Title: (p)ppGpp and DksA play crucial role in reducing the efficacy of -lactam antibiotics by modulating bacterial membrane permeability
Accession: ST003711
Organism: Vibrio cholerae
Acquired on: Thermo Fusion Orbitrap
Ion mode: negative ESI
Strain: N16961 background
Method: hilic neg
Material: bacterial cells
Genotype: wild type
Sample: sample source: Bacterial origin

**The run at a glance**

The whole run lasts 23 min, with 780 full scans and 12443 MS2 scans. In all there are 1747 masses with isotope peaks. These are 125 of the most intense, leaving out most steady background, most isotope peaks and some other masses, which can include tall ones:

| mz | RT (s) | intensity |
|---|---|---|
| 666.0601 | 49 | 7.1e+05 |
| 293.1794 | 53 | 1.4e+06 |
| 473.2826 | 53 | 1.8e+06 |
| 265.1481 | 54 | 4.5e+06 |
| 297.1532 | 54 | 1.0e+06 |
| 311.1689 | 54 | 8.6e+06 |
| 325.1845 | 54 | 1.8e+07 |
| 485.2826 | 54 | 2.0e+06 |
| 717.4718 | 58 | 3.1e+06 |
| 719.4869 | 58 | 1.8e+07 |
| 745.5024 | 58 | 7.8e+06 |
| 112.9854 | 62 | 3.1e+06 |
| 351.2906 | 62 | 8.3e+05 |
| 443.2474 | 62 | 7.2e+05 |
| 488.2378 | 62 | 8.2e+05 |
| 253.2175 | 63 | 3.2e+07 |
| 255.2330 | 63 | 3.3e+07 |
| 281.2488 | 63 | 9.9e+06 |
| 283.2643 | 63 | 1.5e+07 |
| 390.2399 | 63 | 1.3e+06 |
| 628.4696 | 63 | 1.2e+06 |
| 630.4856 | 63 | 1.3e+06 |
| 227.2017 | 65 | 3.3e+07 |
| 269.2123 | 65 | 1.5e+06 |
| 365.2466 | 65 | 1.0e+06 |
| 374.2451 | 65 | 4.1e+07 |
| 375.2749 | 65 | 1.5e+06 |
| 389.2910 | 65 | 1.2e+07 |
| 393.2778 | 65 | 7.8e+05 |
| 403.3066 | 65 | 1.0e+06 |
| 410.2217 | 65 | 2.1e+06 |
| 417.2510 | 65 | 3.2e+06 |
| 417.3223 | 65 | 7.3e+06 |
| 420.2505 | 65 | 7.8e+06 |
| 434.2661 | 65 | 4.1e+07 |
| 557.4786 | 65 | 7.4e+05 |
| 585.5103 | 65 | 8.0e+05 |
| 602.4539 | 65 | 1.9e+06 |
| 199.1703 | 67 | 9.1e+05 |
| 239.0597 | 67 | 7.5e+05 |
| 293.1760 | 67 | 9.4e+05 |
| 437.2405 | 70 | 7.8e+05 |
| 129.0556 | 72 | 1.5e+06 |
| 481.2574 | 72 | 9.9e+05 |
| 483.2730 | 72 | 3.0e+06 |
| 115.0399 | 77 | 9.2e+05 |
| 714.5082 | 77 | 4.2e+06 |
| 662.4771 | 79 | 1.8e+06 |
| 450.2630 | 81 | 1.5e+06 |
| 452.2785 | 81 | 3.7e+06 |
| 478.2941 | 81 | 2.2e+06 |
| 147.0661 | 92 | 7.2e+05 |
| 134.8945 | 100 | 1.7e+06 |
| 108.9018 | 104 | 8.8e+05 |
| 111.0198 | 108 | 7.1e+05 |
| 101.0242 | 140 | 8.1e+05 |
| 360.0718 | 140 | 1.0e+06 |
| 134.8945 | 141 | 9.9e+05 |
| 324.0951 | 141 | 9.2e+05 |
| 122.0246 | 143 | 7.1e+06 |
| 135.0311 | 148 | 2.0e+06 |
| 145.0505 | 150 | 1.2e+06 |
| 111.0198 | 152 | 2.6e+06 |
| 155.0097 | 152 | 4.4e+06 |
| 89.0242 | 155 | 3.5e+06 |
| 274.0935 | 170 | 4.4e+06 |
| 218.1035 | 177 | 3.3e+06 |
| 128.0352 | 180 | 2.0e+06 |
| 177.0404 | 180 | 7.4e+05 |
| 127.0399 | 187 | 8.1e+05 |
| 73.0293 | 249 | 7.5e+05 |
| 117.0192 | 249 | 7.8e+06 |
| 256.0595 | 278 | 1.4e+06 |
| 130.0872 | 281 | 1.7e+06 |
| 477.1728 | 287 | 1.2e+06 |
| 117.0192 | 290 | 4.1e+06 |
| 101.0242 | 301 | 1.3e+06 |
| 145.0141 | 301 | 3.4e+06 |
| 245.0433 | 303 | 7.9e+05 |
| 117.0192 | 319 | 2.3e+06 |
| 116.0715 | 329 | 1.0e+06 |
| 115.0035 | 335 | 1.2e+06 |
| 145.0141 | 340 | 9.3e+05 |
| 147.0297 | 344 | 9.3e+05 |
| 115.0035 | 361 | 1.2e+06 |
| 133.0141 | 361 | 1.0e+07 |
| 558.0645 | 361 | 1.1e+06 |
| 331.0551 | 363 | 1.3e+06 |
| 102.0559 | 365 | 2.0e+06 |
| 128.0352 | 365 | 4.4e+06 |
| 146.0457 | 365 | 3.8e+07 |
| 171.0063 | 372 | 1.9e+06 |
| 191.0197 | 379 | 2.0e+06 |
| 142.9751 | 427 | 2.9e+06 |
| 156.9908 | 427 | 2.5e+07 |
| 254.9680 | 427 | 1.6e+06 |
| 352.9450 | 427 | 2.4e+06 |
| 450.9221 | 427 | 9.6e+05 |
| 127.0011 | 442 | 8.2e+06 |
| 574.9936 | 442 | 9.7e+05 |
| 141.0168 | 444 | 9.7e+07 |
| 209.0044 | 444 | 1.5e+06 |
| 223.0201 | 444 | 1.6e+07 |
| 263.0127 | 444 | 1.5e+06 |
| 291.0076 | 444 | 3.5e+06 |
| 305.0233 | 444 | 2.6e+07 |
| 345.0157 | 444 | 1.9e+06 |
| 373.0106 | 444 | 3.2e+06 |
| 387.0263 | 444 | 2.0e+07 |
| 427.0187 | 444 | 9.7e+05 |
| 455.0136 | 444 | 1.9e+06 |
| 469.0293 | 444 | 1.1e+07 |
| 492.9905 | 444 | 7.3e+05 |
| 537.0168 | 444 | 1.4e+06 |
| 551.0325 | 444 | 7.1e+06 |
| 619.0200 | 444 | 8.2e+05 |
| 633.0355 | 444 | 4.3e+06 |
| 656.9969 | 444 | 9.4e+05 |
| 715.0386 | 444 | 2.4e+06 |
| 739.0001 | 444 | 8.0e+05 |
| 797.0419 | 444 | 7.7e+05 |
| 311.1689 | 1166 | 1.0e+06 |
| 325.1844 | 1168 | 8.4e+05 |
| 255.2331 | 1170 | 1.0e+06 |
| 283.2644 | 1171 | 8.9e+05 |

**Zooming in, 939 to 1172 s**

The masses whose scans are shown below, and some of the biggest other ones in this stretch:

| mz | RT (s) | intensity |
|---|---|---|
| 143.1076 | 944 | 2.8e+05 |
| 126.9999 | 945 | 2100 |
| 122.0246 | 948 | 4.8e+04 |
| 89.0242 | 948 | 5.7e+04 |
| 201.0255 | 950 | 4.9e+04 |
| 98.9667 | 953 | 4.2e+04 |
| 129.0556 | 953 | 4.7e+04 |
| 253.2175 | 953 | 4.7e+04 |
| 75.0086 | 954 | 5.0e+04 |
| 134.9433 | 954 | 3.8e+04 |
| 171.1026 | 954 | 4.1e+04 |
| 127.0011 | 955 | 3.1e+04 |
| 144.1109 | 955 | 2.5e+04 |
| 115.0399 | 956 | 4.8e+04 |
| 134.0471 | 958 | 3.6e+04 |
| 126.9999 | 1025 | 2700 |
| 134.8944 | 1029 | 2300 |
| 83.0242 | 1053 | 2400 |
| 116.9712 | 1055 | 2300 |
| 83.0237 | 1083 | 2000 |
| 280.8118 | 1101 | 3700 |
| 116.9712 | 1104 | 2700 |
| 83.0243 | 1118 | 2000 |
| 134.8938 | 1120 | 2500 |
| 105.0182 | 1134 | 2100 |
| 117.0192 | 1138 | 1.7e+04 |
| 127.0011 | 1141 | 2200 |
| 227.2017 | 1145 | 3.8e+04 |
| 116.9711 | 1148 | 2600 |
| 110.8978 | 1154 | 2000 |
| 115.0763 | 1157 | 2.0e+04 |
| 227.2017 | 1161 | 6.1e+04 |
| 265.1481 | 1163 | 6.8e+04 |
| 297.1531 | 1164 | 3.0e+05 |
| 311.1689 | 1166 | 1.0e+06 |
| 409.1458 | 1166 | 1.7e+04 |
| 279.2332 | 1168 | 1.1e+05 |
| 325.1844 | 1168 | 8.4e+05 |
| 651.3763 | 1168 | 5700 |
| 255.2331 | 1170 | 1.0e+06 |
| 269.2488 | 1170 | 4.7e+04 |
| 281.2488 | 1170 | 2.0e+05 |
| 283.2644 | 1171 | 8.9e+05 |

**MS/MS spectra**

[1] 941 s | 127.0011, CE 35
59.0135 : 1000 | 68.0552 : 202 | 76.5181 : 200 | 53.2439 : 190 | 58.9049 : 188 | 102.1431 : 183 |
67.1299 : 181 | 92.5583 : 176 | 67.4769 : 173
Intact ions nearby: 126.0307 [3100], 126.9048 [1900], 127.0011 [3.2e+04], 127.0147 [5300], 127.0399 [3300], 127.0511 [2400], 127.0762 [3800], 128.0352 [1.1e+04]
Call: Tentative composition C3H4NaO4-. Another ion of the same compound would help confirm this. Some main peaks are unassigned, so the spectrum may be mixed.

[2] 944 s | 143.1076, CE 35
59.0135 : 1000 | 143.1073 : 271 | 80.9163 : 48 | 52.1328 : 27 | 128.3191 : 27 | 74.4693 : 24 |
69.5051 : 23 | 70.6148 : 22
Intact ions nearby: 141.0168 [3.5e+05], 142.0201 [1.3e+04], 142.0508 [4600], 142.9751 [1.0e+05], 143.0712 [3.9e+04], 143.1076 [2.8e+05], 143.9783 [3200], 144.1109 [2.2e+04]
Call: Likely formula C8H16O2 ([M-H]-, ion C8H15O2-).
Assigned peaks:
143.1073 = precursor
59.0135 = C2H3O2-
Candidates for C8H16O2 [M-H]-, with the chance of each:
0.27 octanoate, CCCCCCCC(=O)O
0.06 Hexyl acetate, CCCCCCOC(C)=O
0.67 something else

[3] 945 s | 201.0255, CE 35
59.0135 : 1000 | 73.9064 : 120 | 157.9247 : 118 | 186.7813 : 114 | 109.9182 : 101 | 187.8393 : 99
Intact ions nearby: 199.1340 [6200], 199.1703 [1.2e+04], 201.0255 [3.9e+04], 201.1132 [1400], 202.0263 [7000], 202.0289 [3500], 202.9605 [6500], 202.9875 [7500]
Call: Reads as inorganic or metal-containing ion.

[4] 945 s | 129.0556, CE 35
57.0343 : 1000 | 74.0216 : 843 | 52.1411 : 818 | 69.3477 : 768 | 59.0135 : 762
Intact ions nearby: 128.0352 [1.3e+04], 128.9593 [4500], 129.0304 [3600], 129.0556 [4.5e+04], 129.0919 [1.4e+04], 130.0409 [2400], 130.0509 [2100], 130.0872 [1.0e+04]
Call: Composition C6H9O3-; not identified further. Some main peaks are unassigned, so the spectrum may be mixed.

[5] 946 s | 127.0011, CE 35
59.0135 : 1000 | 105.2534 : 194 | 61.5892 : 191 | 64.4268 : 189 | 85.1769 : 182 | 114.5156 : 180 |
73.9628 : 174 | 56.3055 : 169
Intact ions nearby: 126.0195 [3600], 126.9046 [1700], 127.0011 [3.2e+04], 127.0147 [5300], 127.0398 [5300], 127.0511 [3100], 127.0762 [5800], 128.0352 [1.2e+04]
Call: Tentative composition C3H4NaO4-. Another ion of the same compound would help confirm this. Some main peaks are unassigned, so the spectrum may be mixed.

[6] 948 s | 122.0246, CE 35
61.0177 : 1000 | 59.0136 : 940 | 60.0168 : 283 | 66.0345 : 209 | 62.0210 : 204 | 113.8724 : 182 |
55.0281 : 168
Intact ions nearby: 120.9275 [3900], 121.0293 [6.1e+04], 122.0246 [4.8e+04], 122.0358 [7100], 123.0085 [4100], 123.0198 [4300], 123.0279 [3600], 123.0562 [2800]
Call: Likely formula C6H5NO2 ([M-H]-, ion C6H4NO2-).

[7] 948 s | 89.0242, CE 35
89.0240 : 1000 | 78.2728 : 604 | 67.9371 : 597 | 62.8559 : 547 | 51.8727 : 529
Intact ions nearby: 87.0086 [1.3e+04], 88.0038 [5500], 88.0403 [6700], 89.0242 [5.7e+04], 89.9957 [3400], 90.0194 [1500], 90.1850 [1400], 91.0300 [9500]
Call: Composition C3H5O3-; not identified further. May be an in-source fragment. Some main peaks are unassigned, so the spectrum may be mixed.

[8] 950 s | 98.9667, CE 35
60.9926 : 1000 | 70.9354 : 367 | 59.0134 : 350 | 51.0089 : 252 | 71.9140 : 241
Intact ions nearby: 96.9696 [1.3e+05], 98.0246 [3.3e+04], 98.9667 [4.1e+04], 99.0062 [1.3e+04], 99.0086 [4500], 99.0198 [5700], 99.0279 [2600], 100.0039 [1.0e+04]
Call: Neutral losses: C2H4 to 70.9354.

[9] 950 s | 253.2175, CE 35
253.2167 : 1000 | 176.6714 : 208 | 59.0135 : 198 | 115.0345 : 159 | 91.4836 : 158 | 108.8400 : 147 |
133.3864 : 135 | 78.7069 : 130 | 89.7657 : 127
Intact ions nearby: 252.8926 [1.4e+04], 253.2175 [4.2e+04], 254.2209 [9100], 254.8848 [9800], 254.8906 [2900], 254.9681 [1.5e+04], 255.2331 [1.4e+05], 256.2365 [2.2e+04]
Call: Tentative composition C16H29O2-. A better scan would help confirm this.

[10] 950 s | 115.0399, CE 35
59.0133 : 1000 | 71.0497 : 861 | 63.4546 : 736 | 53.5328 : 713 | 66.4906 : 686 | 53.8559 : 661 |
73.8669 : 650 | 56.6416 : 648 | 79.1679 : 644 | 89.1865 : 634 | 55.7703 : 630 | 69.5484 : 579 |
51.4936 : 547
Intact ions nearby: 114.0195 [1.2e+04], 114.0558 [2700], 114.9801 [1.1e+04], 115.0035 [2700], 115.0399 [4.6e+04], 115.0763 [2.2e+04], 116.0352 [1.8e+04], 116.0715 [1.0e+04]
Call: Composition C5H7O3-; not identified further. Some main peaks are unassigned, so the spectrum may be mixed.

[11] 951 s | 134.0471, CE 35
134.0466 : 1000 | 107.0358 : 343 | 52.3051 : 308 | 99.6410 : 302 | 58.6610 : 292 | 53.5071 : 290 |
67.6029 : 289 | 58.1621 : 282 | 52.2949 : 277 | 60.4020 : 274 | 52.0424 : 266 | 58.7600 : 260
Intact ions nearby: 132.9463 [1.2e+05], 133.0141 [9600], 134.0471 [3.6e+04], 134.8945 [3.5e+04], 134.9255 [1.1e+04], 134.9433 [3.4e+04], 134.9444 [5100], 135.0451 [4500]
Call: Composition C5H4N5-; not identified further. A better scan would help confirm this. Some main peaks are unassigned, so the spectrum may be mixed.

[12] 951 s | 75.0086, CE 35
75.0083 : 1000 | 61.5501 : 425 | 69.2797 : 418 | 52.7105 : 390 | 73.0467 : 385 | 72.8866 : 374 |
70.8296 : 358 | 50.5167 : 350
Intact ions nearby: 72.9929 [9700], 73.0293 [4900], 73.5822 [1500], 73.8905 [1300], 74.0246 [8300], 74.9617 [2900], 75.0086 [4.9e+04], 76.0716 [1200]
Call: Composition C2H3O3-; not identified further. Some main peaks are unassigned, so the spectrum may be mixed.

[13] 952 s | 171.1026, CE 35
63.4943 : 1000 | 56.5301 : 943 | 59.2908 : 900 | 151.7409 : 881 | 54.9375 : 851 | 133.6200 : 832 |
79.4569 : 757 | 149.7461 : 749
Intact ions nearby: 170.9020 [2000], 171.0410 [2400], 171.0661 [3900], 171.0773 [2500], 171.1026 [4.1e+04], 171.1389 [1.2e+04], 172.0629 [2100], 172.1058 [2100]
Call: Tentative composition C9H15O3-. A better scan would help confirm this. Some main peaks are unassigned, so the spectrum may be mixed.

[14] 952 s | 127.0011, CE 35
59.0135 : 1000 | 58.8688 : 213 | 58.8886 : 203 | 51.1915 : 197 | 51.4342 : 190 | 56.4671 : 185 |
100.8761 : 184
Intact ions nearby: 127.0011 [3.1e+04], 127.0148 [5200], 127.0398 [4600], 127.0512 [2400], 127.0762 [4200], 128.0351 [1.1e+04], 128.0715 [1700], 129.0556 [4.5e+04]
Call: Tentative composition C3H4NaO4-. Another ion of the same compound would help confirm this. Some main peaks are unassigned, so the spectrum may be mixed.

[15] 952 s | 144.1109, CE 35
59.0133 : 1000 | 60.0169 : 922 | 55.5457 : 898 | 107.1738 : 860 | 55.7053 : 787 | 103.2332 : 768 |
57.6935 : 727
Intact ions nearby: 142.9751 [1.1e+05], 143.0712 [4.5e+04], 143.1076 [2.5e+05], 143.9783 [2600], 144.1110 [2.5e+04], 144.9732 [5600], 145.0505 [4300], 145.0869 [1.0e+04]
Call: Tentative composition C8H15O2-. What was isolated is the M+1 isotope of that ion.

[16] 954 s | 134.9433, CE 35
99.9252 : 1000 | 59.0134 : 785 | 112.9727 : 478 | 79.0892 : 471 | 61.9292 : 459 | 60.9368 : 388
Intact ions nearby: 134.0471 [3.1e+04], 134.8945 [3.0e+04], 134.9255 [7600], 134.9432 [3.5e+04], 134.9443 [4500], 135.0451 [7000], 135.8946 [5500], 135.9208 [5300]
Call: Reads as inorganic or metal-containing ion. The spectrum may be mixed.

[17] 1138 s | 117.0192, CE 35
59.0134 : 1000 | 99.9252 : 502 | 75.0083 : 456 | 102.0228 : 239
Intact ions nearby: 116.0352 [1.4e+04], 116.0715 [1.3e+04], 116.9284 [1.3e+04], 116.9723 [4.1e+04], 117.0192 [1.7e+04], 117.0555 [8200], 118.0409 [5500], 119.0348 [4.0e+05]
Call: Tentative composition C4H5O4-. The spectrum may be mixed.
Assigned peaks:
75.0083 = C2H3O3-
59.0134 = C2H3O2-

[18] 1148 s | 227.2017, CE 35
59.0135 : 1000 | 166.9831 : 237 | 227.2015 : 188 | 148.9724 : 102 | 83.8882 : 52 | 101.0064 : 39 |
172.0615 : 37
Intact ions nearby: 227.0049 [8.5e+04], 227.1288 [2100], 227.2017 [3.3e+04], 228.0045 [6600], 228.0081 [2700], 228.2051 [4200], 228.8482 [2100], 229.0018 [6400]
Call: Likely formula C14H28O2 ([M-H]-, ion C14H27O2-). Class: Fatty Acyls.
Assigned peaks:
227.2015 = precursor
59.0135 = C2H3O2-
Candidates for C14H28O2 [M-H]-, with the chance of each:
0.11 Dodecyl acetate, CCCCCCCCCCCCOC(C)=O
0.10 Myristic acid, CCCCCCCCCCCCCC(=O)O
0.79 something else

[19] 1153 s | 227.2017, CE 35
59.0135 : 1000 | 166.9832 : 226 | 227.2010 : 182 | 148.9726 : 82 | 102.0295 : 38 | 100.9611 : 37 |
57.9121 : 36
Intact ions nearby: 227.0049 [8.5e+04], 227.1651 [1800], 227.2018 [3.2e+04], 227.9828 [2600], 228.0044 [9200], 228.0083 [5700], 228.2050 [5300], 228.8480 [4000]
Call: Likely formula C14H28O2 ([M-H]-, ion C14H27O2-).
Assigned peaks:
227.2010 = precursor
59.0135 = C2H3O2-
Candidates for C14H28O2 [M-H]-, with the chance of each:
0.11 Dodecyl acetate, CCCCCCCCCCCCOC(C)=O
0.10 Myristic acid, CCCCCCCCCCCCCC(=O)O
0.79 something else

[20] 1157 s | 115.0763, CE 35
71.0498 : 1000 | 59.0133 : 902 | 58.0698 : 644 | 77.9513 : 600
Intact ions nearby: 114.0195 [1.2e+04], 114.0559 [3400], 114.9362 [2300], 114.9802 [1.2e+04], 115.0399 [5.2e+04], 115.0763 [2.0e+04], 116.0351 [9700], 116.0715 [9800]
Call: Composition C6H11O2-; not identified further.
Assigned peaks:
71.0498 = C4H7O-
59.0133 = C2H3O2-

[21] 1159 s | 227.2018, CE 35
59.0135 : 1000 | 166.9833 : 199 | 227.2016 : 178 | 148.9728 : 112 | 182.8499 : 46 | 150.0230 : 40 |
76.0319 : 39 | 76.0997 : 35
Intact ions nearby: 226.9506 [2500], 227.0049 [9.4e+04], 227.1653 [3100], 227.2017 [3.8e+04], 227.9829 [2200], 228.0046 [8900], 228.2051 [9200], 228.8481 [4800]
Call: Likely formula C14H28O2 ([M-H]-, ion C14H27O2-). Class: Fatty Acyls.
Assigned peaks:
227.2016 = precursor
59.0135 = C2H3O2-
Candidates for C14H28O2 [M-H]-, with the chance of each:
0.11 Dodecyl acetate, CCCCCCCCCCCCOC(C)=O
0.10 Myristic acid, CCCCCCCCCCCCCC(=O)O
0.79 something else

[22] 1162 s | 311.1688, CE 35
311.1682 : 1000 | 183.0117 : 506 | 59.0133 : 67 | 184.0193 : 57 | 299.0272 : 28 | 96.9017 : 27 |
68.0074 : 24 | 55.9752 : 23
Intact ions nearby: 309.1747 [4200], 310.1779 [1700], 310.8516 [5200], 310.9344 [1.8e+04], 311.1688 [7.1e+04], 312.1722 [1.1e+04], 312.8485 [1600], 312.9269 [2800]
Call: Likely formula C17H28O3S ([M-H]-, ion C17H27O3S-).
Assigned peaks:
311.1682 = precursor
184.0193 = C8H8O3S-•
183.0117 = C8H7O3S-
59.0133 = C2H3O2-
Candidates for C17H28O3S [M-H]-, with the chance of each:
0.13 4-undecan-3-ylbenzenesulfonic acid, CCCCCCCCC(CC)c1ccc(S(=O)(=O)O)cc1
0.11 4-undecan-6-ylbenzenesulfonic acid, CCCCCC(CCCCC)c1ccc(S(=O)(=O)O)cc1
0.07 C11-LAS, CCCCCCC(CCCC)c1ccc(S(=O)(=O)O)cc1
0.07 4-undecan-2-ylbenzenesulfonic acid, CCCCCCCCCC(C)c1ccc(S(=O)(=O)O)cc1
0.62 something else

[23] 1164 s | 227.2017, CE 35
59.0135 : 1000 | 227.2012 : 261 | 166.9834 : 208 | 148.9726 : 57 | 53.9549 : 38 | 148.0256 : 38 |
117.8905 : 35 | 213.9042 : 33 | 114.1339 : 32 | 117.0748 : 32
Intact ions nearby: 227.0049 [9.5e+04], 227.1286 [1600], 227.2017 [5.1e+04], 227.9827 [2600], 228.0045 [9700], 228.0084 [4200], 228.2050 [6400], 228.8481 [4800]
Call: Likely formula C14H28O2 ([M-H]-, ion C14H27O2-).
Assigned peaks:
227.2012 = precursor
59.0135 = C2H3O2-
Candidates for C14H28O2 [M-H]-, with the chance of each:
0.11 Dodecyl acetate, CCCCCCCCCCCCOC(C)=O
0.10 Myristic acid, CCCCCCCCCCCCCC(=O)O
0.79 something else

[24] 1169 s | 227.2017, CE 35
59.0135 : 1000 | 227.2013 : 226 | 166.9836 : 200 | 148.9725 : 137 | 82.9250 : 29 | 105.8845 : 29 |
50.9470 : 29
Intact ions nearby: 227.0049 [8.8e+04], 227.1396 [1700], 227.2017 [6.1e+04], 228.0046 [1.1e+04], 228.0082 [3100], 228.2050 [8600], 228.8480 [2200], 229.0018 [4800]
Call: Likely formula C14H28O2 ([M-H]-, ion C14H27O2-).
Assigned peaks:
227.2013 = precursor
59.0135 = C2H3O2-
Candidates for C14H28O2 [M-H]-, with the chance of each:
0.11 Dodecyl acetate, CCCCCCCCCCCCOC(C)=O
0.10 Myristic acid, CCCCCCCCCCCCCC(=O)O
0.79 something else

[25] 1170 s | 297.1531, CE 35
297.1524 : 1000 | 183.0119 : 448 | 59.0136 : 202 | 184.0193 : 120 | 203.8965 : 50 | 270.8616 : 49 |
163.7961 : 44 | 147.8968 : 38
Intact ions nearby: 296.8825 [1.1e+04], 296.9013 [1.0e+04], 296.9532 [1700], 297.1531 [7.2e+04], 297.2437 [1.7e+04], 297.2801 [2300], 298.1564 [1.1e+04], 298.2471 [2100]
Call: Likely formula C16H26O3S ([M-H]-, ion C16H25O3S-). Class: Benzene and substituted derivatives.
Assigned peaks:
297.1524 = precursor
184.0193 = C8H8O3S-•
183.0119 = C8H7O3S-
59.0136 = C2H3O2-
Candidates for C16H26O3S [M-H]-, with the chance of each:
0.09 4-decan-2-ylbenzenesulfonic acid, CCCCCCCCC(C)c1ccc(S(=O)(=O)O)cc1
0.06 4-decan-3-ylbenzenesulfonic acid, CCCCCCCC(CC)c1ccc(S(=O)(=O)O)cc1
0.85 something else

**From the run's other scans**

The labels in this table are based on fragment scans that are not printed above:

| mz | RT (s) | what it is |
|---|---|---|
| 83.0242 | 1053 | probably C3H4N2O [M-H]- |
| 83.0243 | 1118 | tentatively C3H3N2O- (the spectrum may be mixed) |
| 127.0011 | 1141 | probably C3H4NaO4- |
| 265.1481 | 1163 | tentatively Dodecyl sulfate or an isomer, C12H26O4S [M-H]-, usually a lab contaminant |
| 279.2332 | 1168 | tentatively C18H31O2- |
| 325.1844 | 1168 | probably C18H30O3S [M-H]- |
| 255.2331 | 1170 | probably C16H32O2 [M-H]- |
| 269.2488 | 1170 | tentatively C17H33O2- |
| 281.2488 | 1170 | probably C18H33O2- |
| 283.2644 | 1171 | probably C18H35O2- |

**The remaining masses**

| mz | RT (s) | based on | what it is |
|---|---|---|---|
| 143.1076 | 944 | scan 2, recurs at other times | probably C8H16O2 [M-H]- (perhaps background, or a peak's tail) |
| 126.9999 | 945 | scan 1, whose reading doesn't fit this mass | unknown |
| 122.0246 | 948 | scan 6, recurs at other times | probably C6H5NO2 [M-H]- (perhaps background, or a peak's tail) |
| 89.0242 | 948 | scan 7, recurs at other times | probably C3H5O3- (the spectrum may be mixed) (perhaps background, or a peak's tail) |
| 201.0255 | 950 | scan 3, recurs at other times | probably an inorganic or metal-containing ion (perhaps background, or a peak's tail) |
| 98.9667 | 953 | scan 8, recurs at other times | unknown (perhaps background, or a peak's tail) |
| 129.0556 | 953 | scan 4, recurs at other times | probably C6H9O3- (the spectrum may be mixed) (perhaps background, or a peak's tail) |
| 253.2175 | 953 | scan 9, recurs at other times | tentatively C16H29O2- (perhaps background, or a peak's tail) |
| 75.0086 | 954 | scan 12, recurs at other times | probably C2H3O3- (the spectrum may be mixed) (perhaps background, or a peak's tail) |
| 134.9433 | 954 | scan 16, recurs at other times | probably an inorganic or metal-containing ion (perhaps background, or a peak's tail) |
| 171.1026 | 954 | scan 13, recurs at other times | tentatively C9H15O3- (the spectrum may be mixed) (perhaps background, or a peak's tail) |
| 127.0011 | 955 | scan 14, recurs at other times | tentatively C3H4NaO4- (the spectrum may be mixed) (perhaps background, or a peak's tail) |
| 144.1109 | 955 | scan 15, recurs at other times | perhaps an isotope peak of C8H15O2- (perhaps background, or a peak's tail) |
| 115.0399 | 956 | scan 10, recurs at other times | probably C5H7O3- (the spectrum may be mixed) (perhaps background, or a peak's tail) |
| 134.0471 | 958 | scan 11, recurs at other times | probably C5H4N5- (the spectrum may be mixed) (perhaps background, or a peak's tail) |
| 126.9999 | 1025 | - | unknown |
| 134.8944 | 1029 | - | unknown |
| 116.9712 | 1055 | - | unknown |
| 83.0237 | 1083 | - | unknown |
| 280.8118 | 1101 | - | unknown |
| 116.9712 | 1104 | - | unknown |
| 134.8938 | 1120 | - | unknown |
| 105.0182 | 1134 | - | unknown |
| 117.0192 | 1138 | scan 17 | tentatively C4H5O4- (the spectrum may be mixed) |
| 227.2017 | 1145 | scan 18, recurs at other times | probably C14H28O2 [M-H]- (perhaps background, or a peak's tail) |
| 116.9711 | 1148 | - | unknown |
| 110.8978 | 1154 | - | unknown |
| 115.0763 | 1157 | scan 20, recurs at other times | C6H11O2- (perhaps background, or a peak's tail) |
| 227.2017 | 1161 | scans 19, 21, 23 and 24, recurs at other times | probably C14H28O2 [M-H]- (perhaps background, or a peak's tail) |
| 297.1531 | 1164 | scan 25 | probably C16H26O3S [M-H]- |
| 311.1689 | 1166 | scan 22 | probably C17H28O3S [M-H]- |
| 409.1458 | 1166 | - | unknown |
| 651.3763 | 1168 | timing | probably [2M-H]- of the molecule that gives 325.1844 (C18H30O3S) |

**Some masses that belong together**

- At 1168 s, 2 masses probably come from one molecule, C18H30O3S: 325.1844 [M-H]- and 651.3763 [2M-H]-.